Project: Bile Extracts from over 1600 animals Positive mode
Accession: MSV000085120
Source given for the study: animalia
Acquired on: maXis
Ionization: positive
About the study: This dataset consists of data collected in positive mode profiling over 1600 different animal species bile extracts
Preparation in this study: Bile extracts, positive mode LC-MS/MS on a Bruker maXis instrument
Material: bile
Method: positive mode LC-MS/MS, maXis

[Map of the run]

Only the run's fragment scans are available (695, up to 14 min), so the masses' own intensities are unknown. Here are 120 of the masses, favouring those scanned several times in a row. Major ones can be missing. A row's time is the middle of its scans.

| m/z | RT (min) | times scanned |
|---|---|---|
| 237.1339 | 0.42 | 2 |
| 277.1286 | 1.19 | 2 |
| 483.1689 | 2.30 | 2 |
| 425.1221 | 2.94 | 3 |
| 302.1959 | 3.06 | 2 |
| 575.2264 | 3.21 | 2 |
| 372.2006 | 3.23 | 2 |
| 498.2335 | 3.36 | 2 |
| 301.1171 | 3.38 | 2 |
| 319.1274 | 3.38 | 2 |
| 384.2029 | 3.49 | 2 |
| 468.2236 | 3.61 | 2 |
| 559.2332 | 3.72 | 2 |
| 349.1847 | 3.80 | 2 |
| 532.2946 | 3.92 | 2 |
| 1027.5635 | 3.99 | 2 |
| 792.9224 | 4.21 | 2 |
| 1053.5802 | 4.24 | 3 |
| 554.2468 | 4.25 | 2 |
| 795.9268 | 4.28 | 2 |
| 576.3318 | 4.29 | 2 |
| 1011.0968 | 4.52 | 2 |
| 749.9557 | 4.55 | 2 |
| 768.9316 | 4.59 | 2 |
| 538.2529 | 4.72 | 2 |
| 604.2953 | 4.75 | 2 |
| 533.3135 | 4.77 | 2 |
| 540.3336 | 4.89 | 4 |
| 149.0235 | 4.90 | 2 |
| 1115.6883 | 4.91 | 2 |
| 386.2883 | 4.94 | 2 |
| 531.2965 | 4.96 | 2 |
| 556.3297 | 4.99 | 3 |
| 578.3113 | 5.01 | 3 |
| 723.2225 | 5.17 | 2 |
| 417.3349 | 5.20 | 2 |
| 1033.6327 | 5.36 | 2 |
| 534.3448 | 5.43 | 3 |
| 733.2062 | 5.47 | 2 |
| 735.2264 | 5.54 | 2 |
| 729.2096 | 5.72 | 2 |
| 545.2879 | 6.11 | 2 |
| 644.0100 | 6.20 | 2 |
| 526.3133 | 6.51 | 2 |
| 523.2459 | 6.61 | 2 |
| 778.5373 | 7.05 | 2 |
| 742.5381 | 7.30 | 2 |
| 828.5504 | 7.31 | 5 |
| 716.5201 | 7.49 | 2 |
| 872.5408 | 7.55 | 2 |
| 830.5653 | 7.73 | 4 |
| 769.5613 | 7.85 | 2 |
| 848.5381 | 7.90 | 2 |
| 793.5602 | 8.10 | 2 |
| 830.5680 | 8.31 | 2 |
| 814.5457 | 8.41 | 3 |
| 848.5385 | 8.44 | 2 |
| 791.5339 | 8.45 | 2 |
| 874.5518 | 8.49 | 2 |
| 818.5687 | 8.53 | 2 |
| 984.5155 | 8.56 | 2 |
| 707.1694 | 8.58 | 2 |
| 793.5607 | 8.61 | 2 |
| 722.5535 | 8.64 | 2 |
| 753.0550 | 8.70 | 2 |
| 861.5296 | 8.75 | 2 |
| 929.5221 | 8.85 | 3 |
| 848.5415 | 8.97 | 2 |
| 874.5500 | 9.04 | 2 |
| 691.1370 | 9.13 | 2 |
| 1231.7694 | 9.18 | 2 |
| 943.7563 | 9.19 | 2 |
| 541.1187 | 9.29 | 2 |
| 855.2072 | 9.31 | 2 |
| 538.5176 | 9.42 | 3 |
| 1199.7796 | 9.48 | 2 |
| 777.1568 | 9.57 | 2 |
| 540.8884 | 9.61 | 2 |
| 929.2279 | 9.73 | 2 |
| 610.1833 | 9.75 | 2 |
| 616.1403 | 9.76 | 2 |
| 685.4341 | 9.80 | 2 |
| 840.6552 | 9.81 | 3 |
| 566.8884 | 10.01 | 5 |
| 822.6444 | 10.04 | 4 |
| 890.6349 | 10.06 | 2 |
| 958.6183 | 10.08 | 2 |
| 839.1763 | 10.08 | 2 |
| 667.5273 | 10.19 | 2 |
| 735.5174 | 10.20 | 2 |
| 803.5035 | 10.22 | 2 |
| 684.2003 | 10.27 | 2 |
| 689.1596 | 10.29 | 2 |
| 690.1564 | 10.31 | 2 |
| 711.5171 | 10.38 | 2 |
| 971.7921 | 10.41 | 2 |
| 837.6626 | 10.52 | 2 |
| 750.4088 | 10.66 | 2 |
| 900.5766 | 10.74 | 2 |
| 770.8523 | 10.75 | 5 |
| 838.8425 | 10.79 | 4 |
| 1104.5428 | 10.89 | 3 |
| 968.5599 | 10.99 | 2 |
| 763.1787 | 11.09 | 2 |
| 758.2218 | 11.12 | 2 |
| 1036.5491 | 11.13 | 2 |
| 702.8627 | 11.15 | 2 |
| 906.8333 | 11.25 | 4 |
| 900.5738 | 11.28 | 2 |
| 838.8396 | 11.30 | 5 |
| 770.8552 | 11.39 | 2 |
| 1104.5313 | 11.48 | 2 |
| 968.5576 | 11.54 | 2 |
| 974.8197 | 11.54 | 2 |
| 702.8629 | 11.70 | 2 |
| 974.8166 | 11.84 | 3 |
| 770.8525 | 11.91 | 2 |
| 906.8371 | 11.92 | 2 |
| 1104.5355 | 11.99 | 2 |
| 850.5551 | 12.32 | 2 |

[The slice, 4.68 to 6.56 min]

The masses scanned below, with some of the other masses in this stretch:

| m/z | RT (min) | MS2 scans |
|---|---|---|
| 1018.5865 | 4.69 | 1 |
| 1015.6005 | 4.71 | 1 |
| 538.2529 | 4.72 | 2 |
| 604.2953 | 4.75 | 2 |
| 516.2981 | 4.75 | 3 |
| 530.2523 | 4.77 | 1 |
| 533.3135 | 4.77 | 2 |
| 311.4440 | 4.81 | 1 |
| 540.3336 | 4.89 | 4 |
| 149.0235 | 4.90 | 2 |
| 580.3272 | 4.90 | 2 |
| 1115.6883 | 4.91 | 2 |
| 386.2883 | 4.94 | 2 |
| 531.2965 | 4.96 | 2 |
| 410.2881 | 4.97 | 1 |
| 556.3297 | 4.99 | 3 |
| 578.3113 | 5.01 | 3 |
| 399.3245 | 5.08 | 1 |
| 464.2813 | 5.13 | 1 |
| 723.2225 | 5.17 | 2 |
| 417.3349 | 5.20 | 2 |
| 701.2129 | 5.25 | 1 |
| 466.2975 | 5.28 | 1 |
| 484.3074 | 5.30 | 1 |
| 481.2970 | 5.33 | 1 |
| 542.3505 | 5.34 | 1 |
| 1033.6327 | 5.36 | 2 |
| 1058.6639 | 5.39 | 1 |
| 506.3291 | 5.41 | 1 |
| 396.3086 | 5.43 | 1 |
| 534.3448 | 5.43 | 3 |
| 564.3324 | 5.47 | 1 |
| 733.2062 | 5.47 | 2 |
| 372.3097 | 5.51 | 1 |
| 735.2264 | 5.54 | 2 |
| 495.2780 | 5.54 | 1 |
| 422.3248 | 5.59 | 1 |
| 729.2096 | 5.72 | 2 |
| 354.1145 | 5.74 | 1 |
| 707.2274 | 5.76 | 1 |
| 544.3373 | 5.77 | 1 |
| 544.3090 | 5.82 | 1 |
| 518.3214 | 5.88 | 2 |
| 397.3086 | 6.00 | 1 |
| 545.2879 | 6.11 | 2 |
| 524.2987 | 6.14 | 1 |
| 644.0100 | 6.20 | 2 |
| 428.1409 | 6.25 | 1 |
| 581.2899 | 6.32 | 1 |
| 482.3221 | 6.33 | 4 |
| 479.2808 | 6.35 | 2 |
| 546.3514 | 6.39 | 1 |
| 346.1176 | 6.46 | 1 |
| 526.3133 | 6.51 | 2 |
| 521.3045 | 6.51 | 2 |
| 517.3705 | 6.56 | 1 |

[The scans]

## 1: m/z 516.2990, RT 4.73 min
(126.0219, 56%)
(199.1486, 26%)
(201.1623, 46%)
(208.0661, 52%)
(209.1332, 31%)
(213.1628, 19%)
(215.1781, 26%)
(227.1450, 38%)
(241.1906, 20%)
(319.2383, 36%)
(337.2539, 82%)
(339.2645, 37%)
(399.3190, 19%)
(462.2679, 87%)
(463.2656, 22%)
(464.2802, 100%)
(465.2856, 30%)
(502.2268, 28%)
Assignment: The ion is C26H46NO7S+.
Peak assignments:
  m/z 126.0219 C2H8NO3S+
  m/z 199.1486 C15H19+
  m/z 201.1623 C15H21+
  m/z 209.1332 C16H17+
  m/z 213.1628 C16H21+
  m/z 215.1781 C16H23+
  m/z 227.1450 C13H23OS+
  m/z 462.2679 C26H40NO4S+ loss of 3 H2O

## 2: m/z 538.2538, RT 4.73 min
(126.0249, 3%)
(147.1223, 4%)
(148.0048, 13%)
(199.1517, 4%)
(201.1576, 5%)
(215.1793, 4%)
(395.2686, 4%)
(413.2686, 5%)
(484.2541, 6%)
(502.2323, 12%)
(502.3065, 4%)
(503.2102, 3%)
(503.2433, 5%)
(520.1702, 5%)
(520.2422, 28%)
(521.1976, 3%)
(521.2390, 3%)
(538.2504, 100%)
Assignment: Losses from the precursor: H2O to 520.2422, 2 H2O to 502.2323. No confident formula. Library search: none.

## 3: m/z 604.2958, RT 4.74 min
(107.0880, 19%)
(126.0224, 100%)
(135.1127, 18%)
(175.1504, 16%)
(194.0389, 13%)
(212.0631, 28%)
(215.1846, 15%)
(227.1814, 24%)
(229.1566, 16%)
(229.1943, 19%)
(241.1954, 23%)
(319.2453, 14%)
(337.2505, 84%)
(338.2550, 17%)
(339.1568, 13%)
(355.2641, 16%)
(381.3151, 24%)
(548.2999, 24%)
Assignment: Fragments with one fitting formula: 135.1127 C5H15N2O2+. No confident formula. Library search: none.

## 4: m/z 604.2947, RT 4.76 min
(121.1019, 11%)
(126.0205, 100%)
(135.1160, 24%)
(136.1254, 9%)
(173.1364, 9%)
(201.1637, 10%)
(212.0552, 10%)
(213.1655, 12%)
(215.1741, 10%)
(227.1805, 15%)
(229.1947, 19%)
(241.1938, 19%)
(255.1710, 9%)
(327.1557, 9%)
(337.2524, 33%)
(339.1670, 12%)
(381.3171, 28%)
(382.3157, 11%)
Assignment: Fragments with one fitting formula: 135.1160 C10H15+, 121.1019 C9H13+. No confident formula. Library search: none.

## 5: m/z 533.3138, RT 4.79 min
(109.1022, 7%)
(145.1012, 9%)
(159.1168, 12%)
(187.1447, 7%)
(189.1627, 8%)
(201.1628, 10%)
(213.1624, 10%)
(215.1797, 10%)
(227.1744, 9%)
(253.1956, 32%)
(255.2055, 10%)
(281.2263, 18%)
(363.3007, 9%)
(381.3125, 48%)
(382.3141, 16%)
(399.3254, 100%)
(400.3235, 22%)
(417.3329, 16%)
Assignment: The ion is C27H49O8S+. This scan alone may not settle the call.

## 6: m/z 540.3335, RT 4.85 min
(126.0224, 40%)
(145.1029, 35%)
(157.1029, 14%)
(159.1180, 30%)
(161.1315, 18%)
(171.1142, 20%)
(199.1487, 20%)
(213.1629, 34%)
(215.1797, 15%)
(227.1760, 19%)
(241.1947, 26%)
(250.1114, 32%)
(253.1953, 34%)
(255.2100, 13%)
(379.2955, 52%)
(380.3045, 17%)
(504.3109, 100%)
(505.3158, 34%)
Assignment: The ion is C29H50NO6S+.
Structure candidates for C29H51NO7S [M+H-H2O]+, most likely first:
  CC(CCCC(C)C1CCC2C3C(O)CC4CC(O)CCC4(C)C3CC(O)C12C)C(=O)NCCS(=O)(=O)O: 0.26
  not listed: 0.74
Peak assignments:
  m/z 126.0224 C2H8NO3S+
  m/z 161.1315 C12H17+
  m/z 199.1487 C15H19+
  m/z 213.1629 C16H21+
  m/z 215.1797 C16H23+
  m/z 241.1947 C18H25+
  m/z 250.1114 C10H20NO4S+
  m/z 253.1953 C19H25+
  m/z 255.2100 C19H27+
  m/z 380.3045 C27H40O+•
  m/z 504.3109 C29H46NO4S+ loss of 2 H2O

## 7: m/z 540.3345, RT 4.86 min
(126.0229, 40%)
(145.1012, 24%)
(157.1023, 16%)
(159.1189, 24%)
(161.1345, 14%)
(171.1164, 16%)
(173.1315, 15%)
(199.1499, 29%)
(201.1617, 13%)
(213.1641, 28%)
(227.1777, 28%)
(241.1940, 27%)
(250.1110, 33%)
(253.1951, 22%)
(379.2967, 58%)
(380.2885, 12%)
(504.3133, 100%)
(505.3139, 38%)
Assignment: The ion is C29H50NO6S+.
Peak assignments:
  m/z 145.1012 C11H13+
  m/z 159.1189 C9H19S+
  m/z 171.1164 C13H15+
  m/z 173.1315 C13H17+
  m/z 213.1641 C16H21+
  m/z 227.1777 C17H23+
  m/z 241.1940 C18H25+
  m/z 250.1110 C10H20NO4S+
  m/z 253.1951 C19H25+
  m/z 379.2967 C27H39O+
  m/z 504.3133 C29H46NO4S+ loss of 2 H2O

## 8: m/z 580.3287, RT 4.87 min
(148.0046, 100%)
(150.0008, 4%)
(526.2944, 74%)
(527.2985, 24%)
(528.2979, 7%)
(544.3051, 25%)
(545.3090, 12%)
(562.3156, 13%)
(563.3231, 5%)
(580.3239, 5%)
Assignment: Ion C29H51NNaO7S+, likely [M+Na]+ of C29H51NO7S; structure open.

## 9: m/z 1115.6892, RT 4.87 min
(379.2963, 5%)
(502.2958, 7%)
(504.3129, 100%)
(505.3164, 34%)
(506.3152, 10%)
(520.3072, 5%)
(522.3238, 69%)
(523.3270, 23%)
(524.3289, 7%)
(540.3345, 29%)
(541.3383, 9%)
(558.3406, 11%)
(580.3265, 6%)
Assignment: The ion is C58H103N2O14S2+.

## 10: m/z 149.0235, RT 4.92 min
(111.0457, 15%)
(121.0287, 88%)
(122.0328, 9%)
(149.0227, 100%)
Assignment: The ion is C8H5O3+.
Peak assignments:
  m/z 121.0287 C7H5O2+ loss of CO
  m/z 149.0227 C8H5O3+ (precursor)

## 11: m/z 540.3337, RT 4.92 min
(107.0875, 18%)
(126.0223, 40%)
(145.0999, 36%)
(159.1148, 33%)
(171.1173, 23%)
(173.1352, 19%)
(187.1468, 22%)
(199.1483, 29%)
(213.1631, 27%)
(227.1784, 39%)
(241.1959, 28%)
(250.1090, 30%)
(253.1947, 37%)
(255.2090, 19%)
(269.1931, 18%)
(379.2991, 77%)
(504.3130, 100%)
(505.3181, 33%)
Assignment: The ion is C29H50NO6S+.
Peak assignments:
  m/z 126.0223 C2H8NO3S+
  m/z 171.1173 C13H15+
  m/z 173.1352 C10H21S+
  m/z 187.1468 C14H19+
  m/z 199.1483 C15H19+
  m/z 213.1631 C16H21+
  m/z 227.1784 C17H23+
  m/z 241.1959 C18H25+
  m/z 250.1090 C10H20NO4S+
  m/z 253.1947 C19H25+
  m/z 255.2090 C19H27+
  m/z 269.1931 C16H29OS+
  m/z 379.2991 C27H39O+
  m/z 504.3130 C29H46NO4S+ loss of 2 H2O

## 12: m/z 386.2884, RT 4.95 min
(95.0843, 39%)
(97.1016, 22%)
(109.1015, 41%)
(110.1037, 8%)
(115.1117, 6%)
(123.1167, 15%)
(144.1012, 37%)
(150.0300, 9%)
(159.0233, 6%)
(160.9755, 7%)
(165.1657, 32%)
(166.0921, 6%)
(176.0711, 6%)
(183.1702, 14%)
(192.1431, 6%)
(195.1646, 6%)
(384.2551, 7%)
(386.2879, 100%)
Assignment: Ion formula probably C21H40NO5+. This scan alone may not settle the call.

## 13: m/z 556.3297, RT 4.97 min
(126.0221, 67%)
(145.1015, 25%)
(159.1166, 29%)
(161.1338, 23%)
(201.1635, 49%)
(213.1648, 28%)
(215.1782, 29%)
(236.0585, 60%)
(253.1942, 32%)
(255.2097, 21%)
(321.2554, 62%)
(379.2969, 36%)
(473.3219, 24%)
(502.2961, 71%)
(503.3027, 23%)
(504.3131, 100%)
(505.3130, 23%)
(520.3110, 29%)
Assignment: The ion is C29H50NO7S+.
Peak assignments:
  m/z 126.0221 C2H8NO3S+
  m/z 145.1015 C11H13+
  m/z 159.1166 C12H15+
  m/z 201.1635 C15H21+
  m/z 215.1782 C16H23+
  m/z 236.0585 C8H14NO5S+
  m/z 253.1942 C19H25+
  m/z 255.2097 C19H27+
  m/z 379.2969 C27H39O+
  m/z 502.2961 C29H44NO4S+ loss of 3 H2O
  m/z 503.3027 C26H47O7S+ loss of C3H3N
  m/z 505.3130 C29H45O7+
  m/z 520.3110 C29H46NO5S+ loss of 2 H2O

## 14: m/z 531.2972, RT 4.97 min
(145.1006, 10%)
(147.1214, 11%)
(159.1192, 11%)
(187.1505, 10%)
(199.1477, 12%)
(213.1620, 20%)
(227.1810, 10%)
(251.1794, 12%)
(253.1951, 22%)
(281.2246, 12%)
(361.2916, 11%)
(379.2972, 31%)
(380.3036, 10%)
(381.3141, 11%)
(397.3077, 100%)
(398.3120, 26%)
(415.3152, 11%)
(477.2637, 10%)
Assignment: The ion is C27H47O8S+. Much of the strong signal is not assigned to this ion.

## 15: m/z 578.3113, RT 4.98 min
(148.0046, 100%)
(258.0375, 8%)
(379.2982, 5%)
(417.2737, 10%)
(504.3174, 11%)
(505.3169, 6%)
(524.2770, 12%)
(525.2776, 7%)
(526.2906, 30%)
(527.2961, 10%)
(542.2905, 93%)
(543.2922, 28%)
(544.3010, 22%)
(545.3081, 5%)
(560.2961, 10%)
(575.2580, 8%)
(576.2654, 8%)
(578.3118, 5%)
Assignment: The ion is C29H49NNaO7S+.
Peak assignments:
  m/z 148.0046 C2H7NNaO3S+
  m/z 578.3118 C29H49NNaO7S+ (precursor)

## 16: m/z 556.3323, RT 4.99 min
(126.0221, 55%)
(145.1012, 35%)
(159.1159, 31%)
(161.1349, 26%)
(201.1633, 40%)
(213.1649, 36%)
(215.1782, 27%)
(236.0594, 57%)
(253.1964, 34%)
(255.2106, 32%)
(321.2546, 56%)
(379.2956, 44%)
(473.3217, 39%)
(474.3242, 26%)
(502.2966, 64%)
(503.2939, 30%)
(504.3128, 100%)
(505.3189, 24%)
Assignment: The ion is C29H50NO7S+. This scan alone may not settle the call.
Peak assignments:
  m/z 126.0221 C2H8NO3S+
  m/z 145.1012 C11H13+
  m/z 159.1159 C12H15+
  m/z 161.1349 C9H21S+
  m/z 201.1633 C15H21+
  m/z 215.1782 C16H23+
  m/z 236.0594 C8H14NO5S+
  m/z 255.2106 C19H27+
  m/z 474.3242 C25H48NO5S+ loss of C4H2O2
  m/z 502.2966 C29H44NO4S+ loss of 3 H2O

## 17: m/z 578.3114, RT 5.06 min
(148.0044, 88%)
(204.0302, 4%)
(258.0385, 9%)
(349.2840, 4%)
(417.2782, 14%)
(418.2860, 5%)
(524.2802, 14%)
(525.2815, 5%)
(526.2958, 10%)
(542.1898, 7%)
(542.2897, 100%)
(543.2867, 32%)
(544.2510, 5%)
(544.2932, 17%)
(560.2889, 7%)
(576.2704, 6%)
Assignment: Ion C29H49NNaO7S+, likely [M+Na]+ of C29H49NO7S; structure open.
Peak assignments:
  m/z 148.0044 C2H7NNaO3S+
  m/z 204.0302 C5H11NNaO4S+

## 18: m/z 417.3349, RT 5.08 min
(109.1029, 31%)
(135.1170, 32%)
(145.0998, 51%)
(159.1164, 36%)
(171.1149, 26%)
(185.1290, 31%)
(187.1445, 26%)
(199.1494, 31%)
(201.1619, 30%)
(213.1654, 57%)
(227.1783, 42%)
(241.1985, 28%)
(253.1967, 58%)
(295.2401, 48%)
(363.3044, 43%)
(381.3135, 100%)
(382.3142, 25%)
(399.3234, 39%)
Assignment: [M+H-2H2O]+ of C27H48O5; a weak lead is 5beta-cholestane-3alpha,7alpha,12alpha,24,26-pentol, CC(CO)C(O)CCC(C)C1CCC2C3C(O)CC4CC(O)CCC4(C)C3CC(O)C12C or something close to it.

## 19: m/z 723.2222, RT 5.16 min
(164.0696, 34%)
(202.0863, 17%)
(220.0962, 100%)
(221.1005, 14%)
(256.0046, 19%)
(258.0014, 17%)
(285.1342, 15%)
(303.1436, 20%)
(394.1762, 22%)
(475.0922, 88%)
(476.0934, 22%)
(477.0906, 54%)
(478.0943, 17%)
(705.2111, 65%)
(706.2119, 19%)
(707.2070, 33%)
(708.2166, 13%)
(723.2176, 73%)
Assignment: Losses from the precursor: H2O to 705.2111. No confident formula. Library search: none.

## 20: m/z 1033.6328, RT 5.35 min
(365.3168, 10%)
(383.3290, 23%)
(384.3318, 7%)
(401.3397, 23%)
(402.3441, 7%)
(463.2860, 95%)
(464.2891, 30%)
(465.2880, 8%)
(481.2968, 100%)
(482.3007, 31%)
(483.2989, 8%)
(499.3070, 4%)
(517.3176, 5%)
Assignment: Ion formula probably C54H97O14S2+. Likely class: Steroids and steroid derivatives.
Peak assignments:
  m/z 383.3290 C27H43O+
  m/z 401.3397 C27H45O2+

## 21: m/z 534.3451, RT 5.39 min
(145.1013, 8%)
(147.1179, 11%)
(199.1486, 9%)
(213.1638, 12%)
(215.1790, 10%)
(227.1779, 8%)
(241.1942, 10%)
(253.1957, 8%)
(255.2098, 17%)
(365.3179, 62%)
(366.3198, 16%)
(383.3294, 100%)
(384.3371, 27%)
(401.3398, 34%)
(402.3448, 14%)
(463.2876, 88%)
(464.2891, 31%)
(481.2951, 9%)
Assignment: Ion formula probably C27H52NO7S+.

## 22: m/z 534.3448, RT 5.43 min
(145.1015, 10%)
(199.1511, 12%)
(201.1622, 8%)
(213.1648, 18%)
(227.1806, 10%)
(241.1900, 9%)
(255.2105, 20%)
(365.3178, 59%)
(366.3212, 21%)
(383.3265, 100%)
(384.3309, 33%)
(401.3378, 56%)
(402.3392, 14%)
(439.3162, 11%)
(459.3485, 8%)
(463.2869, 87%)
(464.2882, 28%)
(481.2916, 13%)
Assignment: The ion is C27H52NO7S+. This scan alone may not settle the call.

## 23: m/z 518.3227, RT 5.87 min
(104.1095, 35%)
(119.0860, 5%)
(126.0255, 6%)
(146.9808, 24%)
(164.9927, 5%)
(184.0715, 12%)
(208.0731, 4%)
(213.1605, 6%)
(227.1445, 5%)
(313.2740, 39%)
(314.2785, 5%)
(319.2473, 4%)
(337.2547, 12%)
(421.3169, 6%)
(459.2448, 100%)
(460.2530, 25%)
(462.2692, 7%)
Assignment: [M+Na]+ of LPC 16:0, C24H50NO7P.
Peak assignments:
  m/z 119.0860 C9H11+
  m/z 146.9808 C2H5NaO4P+
  m/z 164.9927 C2H7NaO5P+
  m/z 313.2740 C19H37O3+
  m/z 459.2448 C21H41NaO7P+ loss of C3H9N

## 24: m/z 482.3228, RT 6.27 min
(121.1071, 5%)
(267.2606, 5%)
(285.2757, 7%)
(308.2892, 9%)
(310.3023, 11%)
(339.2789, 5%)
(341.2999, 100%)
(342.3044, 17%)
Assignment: Ion formula probably C23H49NO7P+. Another ion of the same compound would help confirm this.

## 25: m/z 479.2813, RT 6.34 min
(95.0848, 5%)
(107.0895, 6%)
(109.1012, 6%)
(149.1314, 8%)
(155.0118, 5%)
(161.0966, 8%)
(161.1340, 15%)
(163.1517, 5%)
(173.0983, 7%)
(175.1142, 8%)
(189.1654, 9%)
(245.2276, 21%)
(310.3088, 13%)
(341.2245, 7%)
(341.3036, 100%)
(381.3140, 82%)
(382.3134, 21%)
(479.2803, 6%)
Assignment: Fragments with one fitting formula: 149.1314 C11H17+, 109.1012 C8H13+. No confident formula. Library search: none.

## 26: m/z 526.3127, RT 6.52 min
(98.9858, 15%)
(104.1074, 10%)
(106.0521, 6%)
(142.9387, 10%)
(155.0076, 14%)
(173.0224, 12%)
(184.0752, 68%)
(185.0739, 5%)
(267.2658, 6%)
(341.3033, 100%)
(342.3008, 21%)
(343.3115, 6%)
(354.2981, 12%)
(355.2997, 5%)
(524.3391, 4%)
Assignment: Tentatively the lipid LPS 18:0 (C24H48NO9P, [M+H]+).
Peak assignments:
  m/z 104.1074 C5H14NO+
  m/z 184.0752 C12H10NO+
  m/z 341.3033 C21H41O3+ loss of C3H8NO6P
  m/z 342.3008 C20H40NO3+ loss of C4H9O6P
  m/z 354.2981 C21H40NO3+ loss of C3H9O6P

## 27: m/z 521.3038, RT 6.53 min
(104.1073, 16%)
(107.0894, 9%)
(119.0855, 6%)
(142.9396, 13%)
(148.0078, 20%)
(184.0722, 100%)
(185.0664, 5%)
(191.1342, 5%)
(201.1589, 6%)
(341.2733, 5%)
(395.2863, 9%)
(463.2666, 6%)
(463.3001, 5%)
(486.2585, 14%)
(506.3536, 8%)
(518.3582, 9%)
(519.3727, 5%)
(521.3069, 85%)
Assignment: Fragments with one fitting formula: 119.0855 C9H11+, 104.1073 C5H14NO+. Possible markers: 104.1073 (choline). No confident formula. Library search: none.

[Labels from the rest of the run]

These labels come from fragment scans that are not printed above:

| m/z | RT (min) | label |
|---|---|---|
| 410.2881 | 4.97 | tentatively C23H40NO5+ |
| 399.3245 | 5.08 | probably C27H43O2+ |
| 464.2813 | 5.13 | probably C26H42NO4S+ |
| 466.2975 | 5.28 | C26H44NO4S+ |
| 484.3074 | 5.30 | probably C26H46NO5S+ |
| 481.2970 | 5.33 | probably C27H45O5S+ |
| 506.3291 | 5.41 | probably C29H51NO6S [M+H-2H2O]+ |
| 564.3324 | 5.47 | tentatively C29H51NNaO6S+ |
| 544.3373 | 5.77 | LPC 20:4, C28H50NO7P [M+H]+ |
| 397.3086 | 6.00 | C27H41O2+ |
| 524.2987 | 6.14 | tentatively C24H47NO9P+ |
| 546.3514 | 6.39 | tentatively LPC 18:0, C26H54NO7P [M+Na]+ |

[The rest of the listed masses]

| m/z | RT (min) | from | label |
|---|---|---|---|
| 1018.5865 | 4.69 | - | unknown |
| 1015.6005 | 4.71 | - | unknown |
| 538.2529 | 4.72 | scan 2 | unknown |
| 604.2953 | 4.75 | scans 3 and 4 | unknown |
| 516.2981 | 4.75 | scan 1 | C26H46NO7S+ |
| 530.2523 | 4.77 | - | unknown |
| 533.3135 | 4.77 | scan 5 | probably C27H49O8S+ |
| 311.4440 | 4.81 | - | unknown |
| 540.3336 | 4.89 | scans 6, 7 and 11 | C29H50NO6S+ |
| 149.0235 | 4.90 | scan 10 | C8H5O3+ |
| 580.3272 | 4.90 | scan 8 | probably C29H51NO7S [M+Na]+ |
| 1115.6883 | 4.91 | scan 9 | probably C58H103N2O14S2+ |
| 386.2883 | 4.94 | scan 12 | tentatively C21H40NO5+ |
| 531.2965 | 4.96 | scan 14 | probably C27H47O8S+ (the spectrum may be mixed) |
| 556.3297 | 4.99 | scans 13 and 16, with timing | probably [M+H]+ of the molecule that gives 578.3113 (C29H49NO7S) |
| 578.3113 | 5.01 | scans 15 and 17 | probably C29H49NO7S [M+Na]+ |
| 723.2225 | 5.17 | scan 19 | unknown |
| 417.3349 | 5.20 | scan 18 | tentatively 5beta-cholestane-3alpha,7alpha,12alpha,24,26-pentol or an isomer, C27H48O5 [M+H-2H2O]+ |
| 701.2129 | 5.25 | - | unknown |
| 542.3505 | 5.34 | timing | probably [M+H]+ of the molecule that gives 506.3291 (C29H51NO6S) |
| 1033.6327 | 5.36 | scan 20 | tentatively C54H97O14S2+ |
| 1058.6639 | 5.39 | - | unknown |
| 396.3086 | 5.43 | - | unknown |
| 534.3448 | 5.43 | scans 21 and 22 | tentatively C27H52NO7S+ |
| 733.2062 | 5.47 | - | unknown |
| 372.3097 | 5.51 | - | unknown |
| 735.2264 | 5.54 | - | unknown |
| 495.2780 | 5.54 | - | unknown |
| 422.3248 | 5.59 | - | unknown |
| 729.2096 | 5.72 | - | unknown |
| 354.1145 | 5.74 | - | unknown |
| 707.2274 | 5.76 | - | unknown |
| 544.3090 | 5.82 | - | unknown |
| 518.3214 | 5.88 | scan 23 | LPC 16:0, C24H50NO7P [M+Na]+ |
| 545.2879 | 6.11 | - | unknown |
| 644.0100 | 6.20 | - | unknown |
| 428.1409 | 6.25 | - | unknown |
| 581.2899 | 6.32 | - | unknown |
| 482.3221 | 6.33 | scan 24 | tentatively C23H49NO7P+ |
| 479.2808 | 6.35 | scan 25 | unknown |
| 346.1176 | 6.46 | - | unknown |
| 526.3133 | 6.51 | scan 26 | tentatively LPS 18:0, C24H48NO9P [M+H]+ |
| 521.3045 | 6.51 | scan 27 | unknown |
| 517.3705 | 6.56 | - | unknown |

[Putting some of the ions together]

- At 5.01 min, 2 masses probably come from one molecule, C29H49NO7S: 578.3113 [M+Na]+ and 556.3297 [M+H]+.
- At 5.41 min, 2 masses probably come from one molecule, C29H51NO6S: 506.3291 [M+H-2H2O]+ and 542.3505 [M+H]+.